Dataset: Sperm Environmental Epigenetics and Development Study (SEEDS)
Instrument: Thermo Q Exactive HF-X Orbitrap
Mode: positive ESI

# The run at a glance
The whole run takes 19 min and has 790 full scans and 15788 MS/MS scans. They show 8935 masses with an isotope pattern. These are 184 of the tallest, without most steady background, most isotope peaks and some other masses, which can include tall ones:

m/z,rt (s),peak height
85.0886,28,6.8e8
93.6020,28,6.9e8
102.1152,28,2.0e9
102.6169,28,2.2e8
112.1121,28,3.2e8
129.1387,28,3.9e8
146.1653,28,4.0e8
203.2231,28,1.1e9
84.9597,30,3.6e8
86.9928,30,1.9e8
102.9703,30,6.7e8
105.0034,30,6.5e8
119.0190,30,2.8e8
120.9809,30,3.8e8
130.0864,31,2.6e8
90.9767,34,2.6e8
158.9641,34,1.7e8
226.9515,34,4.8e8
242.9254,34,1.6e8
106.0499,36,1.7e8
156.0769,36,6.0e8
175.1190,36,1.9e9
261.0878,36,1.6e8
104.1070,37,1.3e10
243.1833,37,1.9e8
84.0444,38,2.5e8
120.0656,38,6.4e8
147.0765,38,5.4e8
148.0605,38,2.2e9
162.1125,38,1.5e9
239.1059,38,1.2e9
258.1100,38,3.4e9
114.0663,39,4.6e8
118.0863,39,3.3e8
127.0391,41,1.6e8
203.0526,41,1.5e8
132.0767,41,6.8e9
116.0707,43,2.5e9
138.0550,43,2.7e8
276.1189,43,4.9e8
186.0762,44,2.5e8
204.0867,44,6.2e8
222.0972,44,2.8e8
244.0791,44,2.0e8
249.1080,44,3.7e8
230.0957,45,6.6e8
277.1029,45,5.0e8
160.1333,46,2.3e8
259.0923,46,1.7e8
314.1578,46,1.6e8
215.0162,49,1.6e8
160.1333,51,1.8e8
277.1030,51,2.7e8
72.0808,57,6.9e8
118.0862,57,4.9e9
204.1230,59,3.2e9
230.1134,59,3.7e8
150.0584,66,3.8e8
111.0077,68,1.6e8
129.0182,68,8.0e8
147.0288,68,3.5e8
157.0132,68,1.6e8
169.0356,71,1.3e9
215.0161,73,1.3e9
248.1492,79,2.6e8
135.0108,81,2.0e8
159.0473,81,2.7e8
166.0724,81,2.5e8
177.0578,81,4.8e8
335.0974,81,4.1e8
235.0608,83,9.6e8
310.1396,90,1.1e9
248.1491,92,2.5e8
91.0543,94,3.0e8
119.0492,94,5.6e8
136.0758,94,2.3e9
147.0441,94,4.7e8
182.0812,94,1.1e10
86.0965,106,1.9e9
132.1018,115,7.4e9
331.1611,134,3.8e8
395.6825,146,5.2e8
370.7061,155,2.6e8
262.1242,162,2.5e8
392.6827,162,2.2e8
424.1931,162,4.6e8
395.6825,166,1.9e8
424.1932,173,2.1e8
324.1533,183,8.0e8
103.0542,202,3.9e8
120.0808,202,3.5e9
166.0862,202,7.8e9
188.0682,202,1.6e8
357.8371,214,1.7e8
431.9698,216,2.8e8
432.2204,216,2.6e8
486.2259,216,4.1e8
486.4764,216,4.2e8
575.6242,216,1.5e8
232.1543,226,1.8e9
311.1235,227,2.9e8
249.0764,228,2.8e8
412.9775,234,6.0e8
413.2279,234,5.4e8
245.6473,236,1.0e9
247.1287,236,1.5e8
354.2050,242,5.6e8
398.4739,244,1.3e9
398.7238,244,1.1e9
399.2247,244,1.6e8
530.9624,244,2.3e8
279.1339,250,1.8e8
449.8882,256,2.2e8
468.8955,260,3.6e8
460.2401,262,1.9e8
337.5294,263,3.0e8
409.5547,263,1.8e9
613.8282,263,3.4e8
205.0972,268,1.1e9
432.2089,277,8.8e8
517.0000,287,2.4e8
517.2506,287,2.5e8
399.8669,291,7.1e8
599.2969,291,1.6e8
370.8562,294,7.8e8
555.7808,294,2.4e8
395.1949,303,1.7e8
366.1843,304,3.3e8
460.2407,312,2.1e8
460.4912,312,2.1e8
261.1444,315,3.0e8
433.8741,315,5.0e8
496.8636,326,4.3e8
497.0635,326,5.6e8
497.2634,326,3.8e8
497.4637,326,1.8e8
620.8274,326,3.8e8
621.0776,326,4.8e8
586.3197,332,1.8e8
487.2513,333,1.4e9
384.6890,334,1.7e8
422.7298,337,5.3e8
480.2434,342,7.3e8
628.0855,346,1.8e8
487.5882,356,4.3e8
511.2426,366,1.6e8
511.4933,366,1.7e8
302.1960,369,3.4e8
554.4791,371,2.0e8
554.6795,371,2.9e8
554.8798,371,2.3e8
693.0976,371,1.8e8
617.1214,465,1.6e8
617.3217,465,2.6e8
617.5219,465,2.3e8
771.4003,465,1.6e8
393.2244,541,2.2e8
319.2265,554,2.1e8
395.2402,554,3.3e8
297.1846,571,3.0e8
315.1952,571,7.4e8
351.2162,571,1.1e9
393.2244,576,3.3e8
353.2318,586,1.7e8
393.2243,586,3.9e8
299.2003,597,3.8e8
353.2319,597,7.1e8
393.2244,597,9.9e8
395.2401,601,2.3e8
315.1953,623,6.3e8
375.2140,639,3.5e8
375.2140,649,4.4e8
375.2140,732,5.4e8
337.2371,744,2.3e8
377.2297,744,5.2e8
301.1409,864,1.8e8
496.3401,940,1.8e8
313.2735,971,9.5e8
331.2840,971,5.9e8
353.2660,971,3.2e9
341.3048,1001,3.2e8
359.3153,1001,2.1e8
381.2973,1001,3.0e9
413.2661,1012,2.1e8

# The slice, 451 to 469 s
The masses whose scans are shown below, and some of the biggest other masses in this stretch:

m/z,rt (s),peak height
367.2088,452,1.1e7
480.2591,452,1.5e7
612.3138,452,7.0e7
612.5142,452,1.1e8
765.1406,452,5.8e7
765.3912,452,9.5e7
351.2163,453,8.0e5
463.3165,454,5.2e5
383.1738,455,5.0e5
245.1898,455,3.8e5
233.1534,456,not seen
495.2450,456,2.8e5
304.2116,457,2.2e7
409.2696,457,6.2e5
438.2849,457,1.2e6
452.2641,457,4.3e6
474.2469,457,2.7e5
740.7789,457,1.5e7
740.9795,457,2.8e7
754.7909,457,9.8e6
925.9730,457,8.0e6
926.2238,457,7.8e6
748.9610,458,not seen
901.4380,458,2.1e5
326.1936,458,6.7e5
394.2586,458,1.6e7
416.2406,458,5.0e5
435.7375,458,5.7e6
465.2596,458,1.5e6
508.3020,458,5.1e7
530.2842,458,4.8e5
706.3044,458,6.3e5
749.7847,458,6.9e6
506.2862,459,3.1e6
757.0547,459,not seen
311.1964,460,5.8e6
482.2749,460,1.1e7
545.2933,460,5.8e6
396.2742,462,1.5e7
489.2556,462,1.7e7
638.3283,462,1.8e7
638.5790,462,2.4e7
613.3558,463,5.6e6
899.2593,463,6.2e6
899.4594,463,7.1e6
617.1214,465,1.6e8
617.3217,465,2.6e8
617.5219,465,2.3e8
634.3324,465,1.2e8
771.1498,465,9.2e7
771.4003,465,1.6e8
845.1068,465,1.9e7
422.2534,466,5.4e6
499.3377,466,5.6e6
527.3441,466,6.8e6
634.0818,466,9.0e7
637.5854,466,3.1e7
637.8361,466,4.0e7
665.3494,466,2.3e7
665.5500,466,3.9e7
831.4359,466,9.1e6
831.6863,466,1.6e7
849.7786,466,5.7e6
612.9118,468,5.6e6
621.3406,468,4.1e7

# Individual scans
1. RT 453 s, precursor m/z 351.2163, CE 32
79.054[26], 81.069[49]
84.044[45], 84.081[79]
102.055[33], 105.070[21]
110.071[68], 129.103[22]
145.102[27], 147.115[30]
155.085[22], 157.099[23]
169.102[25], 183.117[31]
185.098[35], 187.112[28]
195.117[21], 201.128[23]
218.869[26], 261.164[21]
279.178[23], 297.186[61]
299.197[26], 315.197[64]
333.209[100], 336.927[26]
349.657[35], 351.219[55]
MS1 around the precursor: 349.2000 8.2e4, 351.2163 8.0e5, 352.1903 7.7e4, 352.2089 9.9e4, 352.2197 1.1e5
Mass differences fit 2 H2O to 315.197, 3 H2O to 297.186. Fragments with one fitting formula: 169.102 C13H13+, 129.103 C6H13N2O+, 110.071 C5H8N3+, 105.070 C8H9+, 102.055 C4H8NO2+, 84.081 C5H10N+, 81.069 C6H9+, 79.054 C6H7+.

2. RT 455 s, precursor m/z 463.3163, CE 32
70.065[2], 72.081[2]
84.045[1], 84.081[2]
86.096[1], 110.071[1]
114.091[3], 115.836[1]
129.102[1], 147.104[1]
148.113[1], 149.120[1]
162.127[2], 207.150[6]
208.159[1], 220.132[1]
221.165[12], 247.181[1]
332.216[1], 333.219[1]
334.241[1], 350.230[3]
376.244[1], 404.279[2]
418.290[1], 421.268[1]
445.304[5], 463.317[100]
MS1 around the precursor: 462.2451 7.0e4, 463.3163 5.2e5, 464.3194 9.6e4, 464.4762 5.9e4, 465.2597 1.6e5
Best ion formula, uncertain: C26H43N2O5+. Confidence 0.51.
Peaks: m/z 70.065 C4H8N+ | m/z 72.081 C4H10N+ | m/z 84.045 C4H6NO+ | m/z 84.081 C5H10N+ | m/z 86.096 C5H12N+ | m/z 114.091 C6H12NO+ | m/z 129.102 C6H13N2O+ | m/z 207.150 C12H19N2O+ | m/z 221.165 C13H21N2O+ | m/z 247.181 C15H23N2O+ | m/z 404.279 C24H38NO4+ (C2H5NO lost) | m/z 463.317 C26H43N2O5+ (precursor)

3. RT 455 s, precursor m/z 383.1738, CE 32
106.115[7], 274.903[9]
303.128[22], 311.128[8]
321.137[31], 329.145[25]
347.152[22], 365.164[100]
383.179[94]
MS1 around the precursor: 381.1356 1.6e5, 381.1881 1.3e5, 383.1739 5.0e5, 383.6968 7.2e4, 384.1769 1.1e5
Mass differences fit H2O to 365.164, 2 H2O to 347.152.

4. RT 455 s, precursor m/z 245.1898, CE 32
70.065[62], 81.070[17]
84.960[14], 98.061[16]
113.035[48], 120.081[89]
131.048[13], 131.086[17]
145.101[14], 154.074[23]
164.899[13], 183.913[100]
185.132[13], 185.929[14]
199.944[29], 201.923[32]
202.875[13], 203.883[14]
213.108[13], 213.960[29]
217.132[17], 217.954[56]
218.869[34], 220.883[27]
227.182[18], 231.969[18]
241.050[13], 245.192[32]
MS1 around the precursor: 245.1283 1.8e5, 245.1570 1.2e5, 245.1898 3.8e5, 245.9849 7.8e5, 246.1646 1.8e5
Fragments with one fitting formula: 145.101 C11H13+, 81.070 C6H9+. The spectrum may be mixed.

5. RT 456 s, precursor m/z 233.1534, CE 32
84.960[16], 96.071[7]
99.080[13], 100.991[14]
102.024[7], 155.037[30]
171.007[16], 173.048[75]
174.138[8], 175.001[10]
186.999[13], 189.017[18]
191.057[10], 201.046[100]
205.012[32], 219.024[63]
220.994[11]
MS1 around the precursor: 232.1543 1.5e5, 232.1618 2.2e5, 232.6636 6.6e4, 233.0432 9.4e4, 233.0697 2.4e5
Best ion formula, uncertain: C15H21O2+. The call may need more than this one scan. Much of the strong signal is not assigned to this ion. The spectrum may be mixed.

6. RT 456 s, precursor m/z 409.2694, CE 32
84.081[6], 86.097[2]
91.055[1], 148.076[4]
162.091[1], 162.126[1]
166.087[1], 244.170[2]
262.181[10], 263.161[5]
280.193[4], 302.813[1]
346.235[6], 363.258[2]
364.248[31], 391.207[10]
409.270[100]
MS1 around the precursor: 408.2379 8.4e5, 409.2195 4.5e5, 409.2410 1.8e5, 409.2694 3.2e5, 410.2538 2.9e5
The ion is C22H37N2O5+. Confidence 0.95.
Peaks: m/z 84.081 C5H10N+ | m/z 86.097 C5H12N+ | m/z 148.076 C9H10NO+ | m/z 166.087 C9H12NO2+ | m/z 244.170 C16H22NO+ | m/z 262.181 C16H24NO2+ | m/z 263.161 C11H23N2O5+ | m/z 280.193 C19H24N2+• | m/z 364.248 C21H34NO4+ (CH3NO lost) | m/z 409.270 C22H37N2O5+ (precursor)

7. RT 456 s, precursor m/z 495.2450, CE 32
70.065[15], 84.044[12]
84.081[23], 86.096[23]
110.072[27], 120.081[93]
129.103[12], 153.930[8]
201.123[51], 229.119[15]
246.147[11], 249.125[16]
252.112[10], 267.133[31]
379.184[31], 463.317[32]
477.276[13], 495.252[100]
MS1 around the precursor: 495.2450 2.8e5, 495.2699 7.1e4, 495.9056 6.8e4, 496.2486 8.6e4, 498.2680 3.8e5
Fragments with one fitting formula: 129.103 C6H13N2O+, 120.081 C8H10N+, 110.072 C5H8N3+, 86.096 C5H12N+, 84.081 C5H10N+, 70.065 C4H8N+.

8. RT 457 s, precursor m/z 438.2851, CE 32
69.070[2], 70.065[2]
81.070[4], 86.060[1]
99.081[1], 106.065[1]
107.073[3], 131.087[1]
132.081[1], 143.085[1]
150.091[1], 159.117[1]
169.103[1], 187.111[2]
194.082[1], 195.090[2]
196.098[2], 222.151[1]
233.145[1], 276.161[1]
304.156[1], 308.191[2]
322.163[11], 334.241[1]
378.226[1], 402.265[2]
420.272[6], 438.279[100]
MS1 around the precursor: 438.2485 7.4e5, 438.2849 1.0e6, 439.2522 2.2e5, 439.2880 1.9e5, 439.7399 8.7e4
Mass differences fit 2 H2O to 402.265. Fragments with one fitting formula: 159.117 C12H15+, 150.091 C9H12NO+, 143.085 C11H11+, 132.081 C9H10N+, 106.065 C7H8N+, 99.081 C6H11O+, 86.060 C4H8NO+, 81.070 C6H9+, 70.065 C4H8N+, 69.070 C5H9+.

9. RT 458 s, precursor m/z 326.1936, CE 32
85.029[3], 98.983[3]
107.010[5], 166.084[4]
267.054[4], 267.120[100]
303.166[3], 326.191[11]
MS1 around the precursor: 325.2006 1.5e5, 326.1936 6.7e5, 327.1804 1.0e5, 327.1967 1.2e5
A weak lead: CAR 8:0;O, C15H29NO5, [M+Na]+. Confidence 0.52.
Peaks: m/z 107.010 C4H4NaO2+ | m/z 267.120 C12H20NaO5+ (C3H9N lost) | m/z 326.191 C15H29NNaO5+ (precursor)

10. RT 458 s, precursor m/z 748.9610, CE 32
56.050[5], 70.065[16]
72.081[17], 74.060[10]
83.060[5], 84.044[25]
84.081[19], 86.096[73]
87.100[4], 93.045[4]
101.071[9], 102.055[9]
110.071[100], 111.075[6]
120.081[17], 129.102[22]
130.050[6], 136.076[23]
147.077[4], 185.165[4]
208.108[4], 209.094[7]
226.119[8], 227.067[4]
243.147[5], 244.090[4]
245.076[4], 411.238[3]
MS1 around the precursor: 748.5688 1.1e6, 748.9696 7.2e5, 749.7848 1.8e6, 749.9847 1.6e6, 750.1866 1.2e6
Fragments with one fitting formula: 136.076 C8H10NO+, 130.050 C5H8NO3+, 129.102 C6H13N2O+, 120.081 C8H10N+, 110.071 C5H8N3+, 102.055 C4H8NO2+, 101.071 C4H9N2O+, 86.096 C5H12N+, 84.081 C5H10N+, 84.044 C4H6NO+, 83.060 C4H7N2+, 74.060 C3H8NO+, 72.081 C4H10N+, 70.065 C4H8N+, 56.050 C3H6N+.

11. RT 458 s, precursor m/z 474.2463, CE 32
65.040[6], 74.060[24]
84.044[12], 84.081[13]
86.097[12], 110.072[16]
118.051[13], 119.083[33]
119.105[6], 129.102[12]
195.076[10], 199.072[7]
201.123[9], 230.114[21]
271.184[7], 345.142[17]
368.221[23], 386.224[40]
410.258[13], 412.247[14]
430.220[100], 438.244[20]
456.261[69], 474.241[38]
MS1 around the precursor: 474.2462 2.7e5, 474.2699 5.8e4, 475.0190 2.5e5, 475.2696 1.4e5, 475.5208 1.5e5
Best ion formula, uncertain: C24H37NNaO7+. This ion alone may not settle the call. Confidence 0.79.
Peaks: m/z 74.060 C3H8NO+ | m/z 84.044 C4H6NO+ | m/z 84.081 C5H10N+ | m/z 86.097 C5H12N+ | m/z 118.051 C4H8NO3+ | m/z 199.072 C11H12NaO2+ | m/z 412.247 C23H35NNaO4+ (CH2O3 lost) | m/z 430.220 C22H33NNaO6+ (C2H4O lost)

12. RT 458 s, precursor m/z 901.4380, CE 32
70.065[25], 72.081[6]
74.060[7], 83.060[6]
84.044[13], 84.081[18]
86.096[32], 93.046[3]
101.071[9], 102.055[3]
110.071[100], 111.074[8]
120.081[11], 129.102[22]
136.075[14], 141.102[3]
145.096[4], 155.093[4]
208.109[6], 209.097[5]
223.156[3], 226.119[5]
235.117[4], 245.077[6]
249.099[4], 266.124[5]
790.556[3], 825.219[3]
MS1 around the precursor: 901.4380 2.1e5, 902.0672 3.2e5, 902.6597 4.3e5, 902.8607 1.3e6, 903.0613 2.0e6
Fragments with one fitting formula: 120.081 C8H10N+, 110.071 C5H8N3+, 101.071 C4H9N2O+, 86.096 C5H12N+, 84.081 C5H10N+, 84.044 C4H6NO+, 74.060 C3H8NO+, 72.081 C4H10N+, 70.065 C4H8N+. The spectrum may be mixed.

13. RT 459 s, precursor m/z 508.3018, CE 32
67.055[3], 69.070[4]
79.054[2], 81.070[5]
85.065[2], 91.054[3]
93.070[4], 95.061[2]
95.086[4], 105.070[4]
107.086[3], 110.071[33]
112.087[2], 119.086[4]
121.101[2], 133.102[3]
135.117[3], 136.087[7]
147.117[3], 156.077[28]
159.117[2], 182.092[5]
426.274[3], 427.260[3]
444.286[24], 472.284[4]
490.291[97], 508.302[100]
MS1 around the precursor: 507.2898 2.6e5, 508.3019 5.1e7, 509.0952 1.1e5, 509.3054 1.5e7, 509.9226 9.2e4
Likely formula C26H41N3O7 ([M+H]+, ion C26H42N3O7+). Confidence 0.80.
Peaks: m/z 81.070 C6H9+ | m/z 95.086 C7H11+ | m/z 105.070 C8H9+ | m/z 110.071 C5H8N3+ | m/z 136.087 C7H10N3+ | m/z 156.077 C6H10N3O2+ | m/z 182.092 C8H12N3O2+ | m/z 444.286 C25H38N3O4+ (CH2O2 + H2O lost) | m/z 490.291 C26H40N3O6+ (H2O lost) | m/z 508.302 C26H42N3O7+ (precursor)

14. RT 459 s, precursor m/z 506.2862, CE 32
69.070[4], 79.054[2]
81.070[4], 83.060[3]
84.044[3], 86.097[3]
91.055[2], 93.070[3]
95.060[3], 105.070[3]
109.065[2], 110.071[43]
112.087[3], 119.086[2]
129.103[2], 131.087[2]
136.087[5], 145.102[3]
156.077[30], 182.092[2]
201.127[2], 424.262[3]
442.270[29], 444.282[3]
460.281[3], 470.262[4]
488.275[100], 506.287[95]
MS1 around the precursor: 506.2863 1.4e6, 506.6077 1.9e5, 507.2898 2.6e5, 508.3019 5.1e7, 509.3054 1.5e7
Likely formula C26H39N3O7 ([M+H]+, ion C26H40N3O7+). Confidence 0.80.
Peaks: m/z 69.070 C5H9+ | m/z 81.070 C6H9+ | m/z 110.071 C5H8N3+ | m/z 136.087 C7H10N3+ | m/z 156.077 C6H10N3O2+ | m/z 442.270 C25H36N3O4+ (CH2O2 + H2O lost) | m/z 488.275 C26H38N3O6+ (H2O lost) | m/z 506.287 C26H40N3O7+ (precursor)

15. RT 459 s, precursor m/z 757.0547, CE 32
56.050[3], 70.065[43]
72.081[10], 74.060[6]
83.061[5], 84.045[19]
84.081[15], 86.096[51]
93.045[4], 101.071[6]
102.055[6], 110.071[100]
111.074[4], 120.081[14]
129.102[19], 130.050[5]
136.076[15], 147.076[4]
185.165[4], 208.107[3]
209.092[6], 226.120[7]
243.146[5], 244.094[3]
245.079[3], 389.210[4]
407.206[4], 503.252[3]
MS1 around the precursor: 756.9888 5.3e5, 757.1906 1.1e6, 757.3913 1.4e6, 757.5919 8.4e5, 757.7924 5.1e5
Fragments with one fitting formula: 136.076 C8H10NO+, 129.102 C6H13N2O+, 120.081 C8H10N+, 110.071 C5H8N3+, 102.055 C4H8NO2+, 101.071 C4H9N2O+, 86.096 C5H12N+, 84.081 C5H10N+, 84.045 C4H6NO+, 83.061 C4H7N2+, 74.060 C3H8NO+, 72.081 C4H10N+, 70.065 C4H8N+.

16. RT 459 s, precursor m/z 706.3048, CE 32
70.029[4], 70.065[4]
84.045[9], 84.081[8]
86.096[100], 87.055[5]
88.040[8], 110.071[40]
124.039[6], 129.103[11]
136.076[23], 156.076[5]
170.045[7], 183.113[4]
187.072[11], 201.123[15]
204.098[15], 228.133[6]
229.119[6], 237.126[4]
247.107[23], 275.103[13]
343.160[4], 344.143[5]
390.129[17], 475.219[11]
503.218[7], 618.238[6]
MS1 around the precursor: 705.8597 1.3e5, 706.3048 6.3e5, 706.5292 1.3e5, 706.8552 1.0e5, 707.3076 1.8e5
Fragments with one fitting formula: 170.045 C7H8NO4+, 136.076 C8H10NO+, 129.103 C6H13N2O+, 124.039 C6H6NO2+, 110.071 C5H8N3+, 88.040 C3H6NO2+, 87.055 C3H7N2O+, 86.096 C5H12N+, 84.081 C5H10N+, 84.045 C4H6NO+. The spectrum may be mixed.

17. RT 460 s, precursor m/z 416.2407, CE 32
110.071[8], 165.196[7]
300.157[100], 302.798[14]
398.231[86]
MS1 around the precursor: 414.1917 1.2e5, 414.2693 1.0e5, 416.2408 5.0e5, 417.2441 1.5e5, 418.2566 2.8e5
Mass differences fit H2O to 398.231. Fragments with one fitting formula: 110.071 C5H8N3+. Formula candidates: C22H35NNaO5+ 0.24.

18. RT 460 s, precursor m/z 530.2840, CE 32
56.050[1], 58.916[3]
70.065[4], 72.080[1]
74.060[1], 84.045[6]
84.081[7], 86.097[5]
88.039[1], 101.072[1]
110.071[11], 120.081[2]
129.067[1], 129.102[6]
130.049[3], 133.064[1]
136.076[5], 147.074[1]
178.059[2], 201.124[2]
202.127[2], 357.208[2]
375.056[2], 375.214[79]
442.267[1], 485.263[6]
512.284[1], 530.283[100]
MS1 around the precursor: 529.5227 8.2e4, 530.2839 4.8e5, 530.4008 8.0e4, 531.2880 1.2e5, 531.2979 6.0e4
Appears at about the same time as scan 13, and together they fit one molecule, C26H41N3O7, as [M+H]+ there and [M+Na]+ here. Without that clue: Fragments with one fitting formula: 136.076 C8H10NO+, 110.071 C5H8N3+, 86.097 C5H12N+, 84.081 C5H10N+, 84.045 C4H6NO+, 70.065 C4H8N+.

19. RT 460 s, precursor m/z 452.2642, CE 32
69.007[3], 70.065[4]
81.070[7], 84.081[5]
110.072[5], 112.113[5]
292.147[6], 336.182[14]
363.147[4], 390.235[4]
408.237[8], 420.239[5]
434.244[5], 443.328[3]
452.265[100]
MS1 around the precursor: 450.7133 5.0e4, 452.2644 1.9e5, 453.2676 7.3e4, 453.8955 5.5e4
Best ion formula, uncertain: C24H38NO7+. Confidence 0.69.
Peaks: m/z 70.065 C4H8N+ | m/z 81.070 C6H9+ | m/z 84.081 C5H10N+ | m/z 112.113 C7H14N+ | m/z 408.237 C22H34NO6+ (C2H4O lost) | m/z 420.239 C23H34NO6+ (CH4O lost) | m/z 452.265 C24H38NO7+ (precursor)

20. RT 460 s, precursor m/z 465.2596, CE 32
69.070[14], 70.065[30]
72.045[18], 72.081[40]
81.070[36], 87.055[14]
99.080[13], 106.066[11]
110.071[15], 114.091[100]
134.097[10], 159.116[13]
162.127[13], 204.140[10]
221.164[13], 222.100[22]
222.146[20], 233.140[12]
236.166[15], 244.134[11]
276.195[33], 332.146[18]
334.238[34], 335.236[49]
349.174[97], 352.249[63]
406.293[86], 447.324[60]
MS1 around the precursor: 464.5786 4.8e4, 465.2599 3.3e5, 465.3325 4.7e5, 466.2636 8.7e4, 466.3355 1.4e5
Best ion formula, uncertain: C24H37N2O7+. Confidence 0.55. The spectrum may be mixed.
Peaks: m/z 69.070 C5H9+ | m/z 70.065 C4H8N+ | m/z 72.045 C3H6NO+ | m/z 72.081 C4H10N+ | m/z 81.070 C6H9+ | m/z 87.055 C3H7N2O+ | m/z 99.080 C6H11O+ | m/z 106.066 C7H8N+ | m/z 114.091 C6H12NO+ | m/z 134.097 C9H12N+ | m/z 159.116 C12H15+ | m/z 162.127 C11H16N+ | m/z 222.100 C11H14N2O3+• | m/z 244.134 C15H18NO2+ | m/z 334.238 C20H32NO3+ | m/z 352.249 C20H34NO4+
Chance of each structure for C24H33NO7 [M+NH4]+: 13% COc1c(C)c2c(c(OC)c1CC=C(C)CCC(=O)OCCN1CCOCC1)C(=O)OC2 | 87% something else

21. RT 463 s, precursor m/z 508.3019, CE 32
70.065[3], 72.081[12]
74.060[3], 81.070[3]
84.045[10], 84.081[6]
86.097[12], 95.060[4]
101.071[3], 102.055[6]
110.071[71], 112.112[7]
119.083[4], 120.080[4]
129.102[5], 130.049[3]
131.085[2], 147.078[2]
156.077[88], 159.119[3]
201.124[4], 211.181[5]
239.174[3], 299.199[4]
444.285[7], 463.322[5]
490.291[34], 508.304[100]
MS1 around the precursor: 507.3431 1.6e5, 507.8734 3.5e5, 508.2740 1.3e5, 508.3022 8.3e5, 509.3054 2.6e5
Best ion formula, uncertain: C26H42N3O7+. Confidence 0.75.
Peaks: m/z 72.081 C4H10N+ | m/z 84.045 C4H6NO+ | m/z 84.081 C5H10N+ | m/z 86.097 C5H12N+ | m/z 95.060 C5H7N2+ | m/z 102.055 C4H8NO2+ | m/z 110.071 C5H8N3+ | m/z 112.112 C7H14N+ | m/z 120.080 C8H10N+ | m/z 129.102 C6H13N2O+ | m/z 156.077 C6H10N3O2+ | m/z 201.124 C9H17N2O3+ | m/z 211.181 C12H23N2O+ | m/z 444.285 C25H38N3O4+ (CH2O2 + H2O lost) | m/z 490.291 C26H40N3O6+ (H2O lost) | m/z 508.304 C26H42N3O7+ (precursor)

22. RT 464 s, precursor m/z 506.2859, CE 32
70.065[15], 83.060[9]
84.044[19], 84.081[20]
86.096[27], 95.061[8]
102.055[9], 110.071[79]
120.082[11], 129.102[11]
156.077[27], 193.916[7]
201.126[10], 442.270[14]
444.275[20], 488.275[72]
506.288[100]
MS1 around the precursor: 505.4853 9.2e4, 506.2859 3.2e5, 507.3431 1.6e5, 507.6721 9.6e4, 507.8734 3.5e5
Best ion formula, uncertain: C26H40N3O7+. Confidence 0.58.
Peaks: m/z 70.065 C4H8N+ | m/z 83.060 C4H7N2+ | m/z 84.044 C4H6NO+ | m/z 84.081 C5H10N+ | m/z 86.096 C5H12N+ | m/z 95.061 C5H7N2+ | m/z 102.055 C4H8NO2+ | m/z 110.071 C5H8N3+ | m/z 129.102 C6H13N2O+ | m/z 156.077 C6H10N3O2+ | m/z 201.126 C12H15N3+• | m/z 442.270 C25H36N3O4+ (CH2O2 + H2O lost) | m/z 488.275 C26H38N3O6+ (H2O lost) | m/z 506.288 C26H40N3O7+ (precursor)

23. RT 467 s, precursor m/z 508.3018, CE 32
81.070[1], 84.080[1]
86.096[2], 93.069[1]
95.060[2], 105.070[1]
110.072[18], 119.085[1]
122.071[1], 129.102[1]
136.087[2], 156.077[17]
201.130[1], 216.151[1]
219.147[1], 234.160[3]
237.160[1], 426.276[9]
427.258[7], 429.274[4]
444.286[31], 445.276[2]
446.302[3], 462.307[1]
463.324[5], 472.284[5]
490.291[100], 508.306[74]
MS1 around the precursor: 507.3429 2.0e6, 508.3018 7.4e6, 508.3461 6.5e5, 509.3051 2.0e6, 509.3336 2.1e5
Mass differences fit H2O to 490.291, CH2O2 + H2O to 444.286. Formula candidates: C26H42N3O7+ 0.88. Top candidate: [M+H]+ of C26H41N3O7. If C26H42N3O7+: fragments: 490.291 C26H40N3O6+, 444.286 C25H38N3O4+, 426.276 C25H36N3O3+, 156.077 C6H10N3O2+, 110.072 C5H8N3+.

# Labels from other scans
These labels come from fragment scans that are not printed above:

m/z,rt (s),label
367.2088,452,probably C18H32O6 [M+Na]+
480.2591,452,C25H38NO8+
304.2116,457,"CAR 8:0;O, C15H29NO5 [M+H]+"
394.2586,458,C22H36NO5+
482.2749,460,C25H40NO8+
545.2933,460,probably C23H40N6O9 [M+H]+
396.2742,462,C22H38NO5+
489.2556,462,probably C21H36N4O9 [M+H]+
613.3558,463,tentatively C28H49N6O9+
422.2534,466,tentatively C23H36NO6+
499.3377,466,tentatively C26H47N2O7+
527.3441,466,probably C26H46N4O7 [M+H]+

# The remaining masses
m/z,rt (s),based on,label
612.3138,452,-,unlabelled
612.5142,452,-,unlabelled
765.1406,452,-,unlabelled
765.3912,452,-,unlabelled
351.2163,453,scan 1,unlabelled
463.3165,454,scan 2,tentatively C26H43N2O5+
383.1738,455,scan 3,unlabelled
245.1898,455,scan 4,unlabelled
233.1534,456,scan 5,"tentatively C15H21O2+ (the spectrum may be mixed) (not in the survey scan, so doubtful)"
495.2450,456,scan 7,unlabelled
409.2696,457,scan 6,C22H37N2O5+
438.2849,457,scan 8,unlabelled
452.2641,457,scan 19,tentatively C24H38NO7+
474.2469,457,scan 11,tentatively C24H37NNaO7+
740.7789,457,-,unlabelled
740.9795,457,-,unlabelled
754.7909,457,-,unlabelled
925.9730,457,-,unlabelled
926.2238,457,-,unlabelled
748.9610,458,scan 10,unlabelled
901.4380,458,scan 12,unlabelled
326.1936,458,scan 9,"tentatively CAR 8:0;O, C15H29NO5 [M+Na]+"
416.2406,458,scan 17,unlabelled
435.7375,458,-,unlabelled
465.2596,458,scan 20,tentatively C24H37N2O7+ (the spectrum may be mixed)
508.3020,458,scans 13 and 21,probably C26H41N3O7 [M+H]+
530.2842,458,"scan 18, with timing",probably [M+Na]+ of the molecule that gives 508.3020 (C26H41N3O7)
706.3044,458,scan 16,unlabelled
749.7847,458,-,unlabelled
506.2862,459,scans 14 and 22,probably C26H39N3O7 [M+H]+
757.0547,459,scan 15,unlabelled
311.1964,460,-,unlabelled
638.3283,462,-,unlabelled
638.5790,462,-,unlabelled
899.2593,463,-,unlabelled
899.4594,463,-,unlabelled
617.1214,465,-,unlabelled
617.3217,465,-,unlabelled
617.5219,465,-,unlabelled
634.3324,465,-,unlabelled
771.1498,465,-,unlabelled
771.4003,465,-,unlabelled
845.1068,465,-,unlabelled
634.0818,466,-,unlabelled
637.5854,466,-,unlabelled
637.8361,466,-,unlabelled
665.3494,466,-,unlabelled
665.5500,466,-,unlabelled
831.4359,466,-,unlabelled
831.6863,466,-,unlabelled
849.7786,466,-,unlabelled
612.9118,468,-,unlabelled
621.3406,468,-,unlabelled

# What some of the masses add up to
- At 458 s, 2 masses probably come from one molecule, C26H41N3O7: 508.3020 [M+H]+ and 530.2842 [M+Na]+.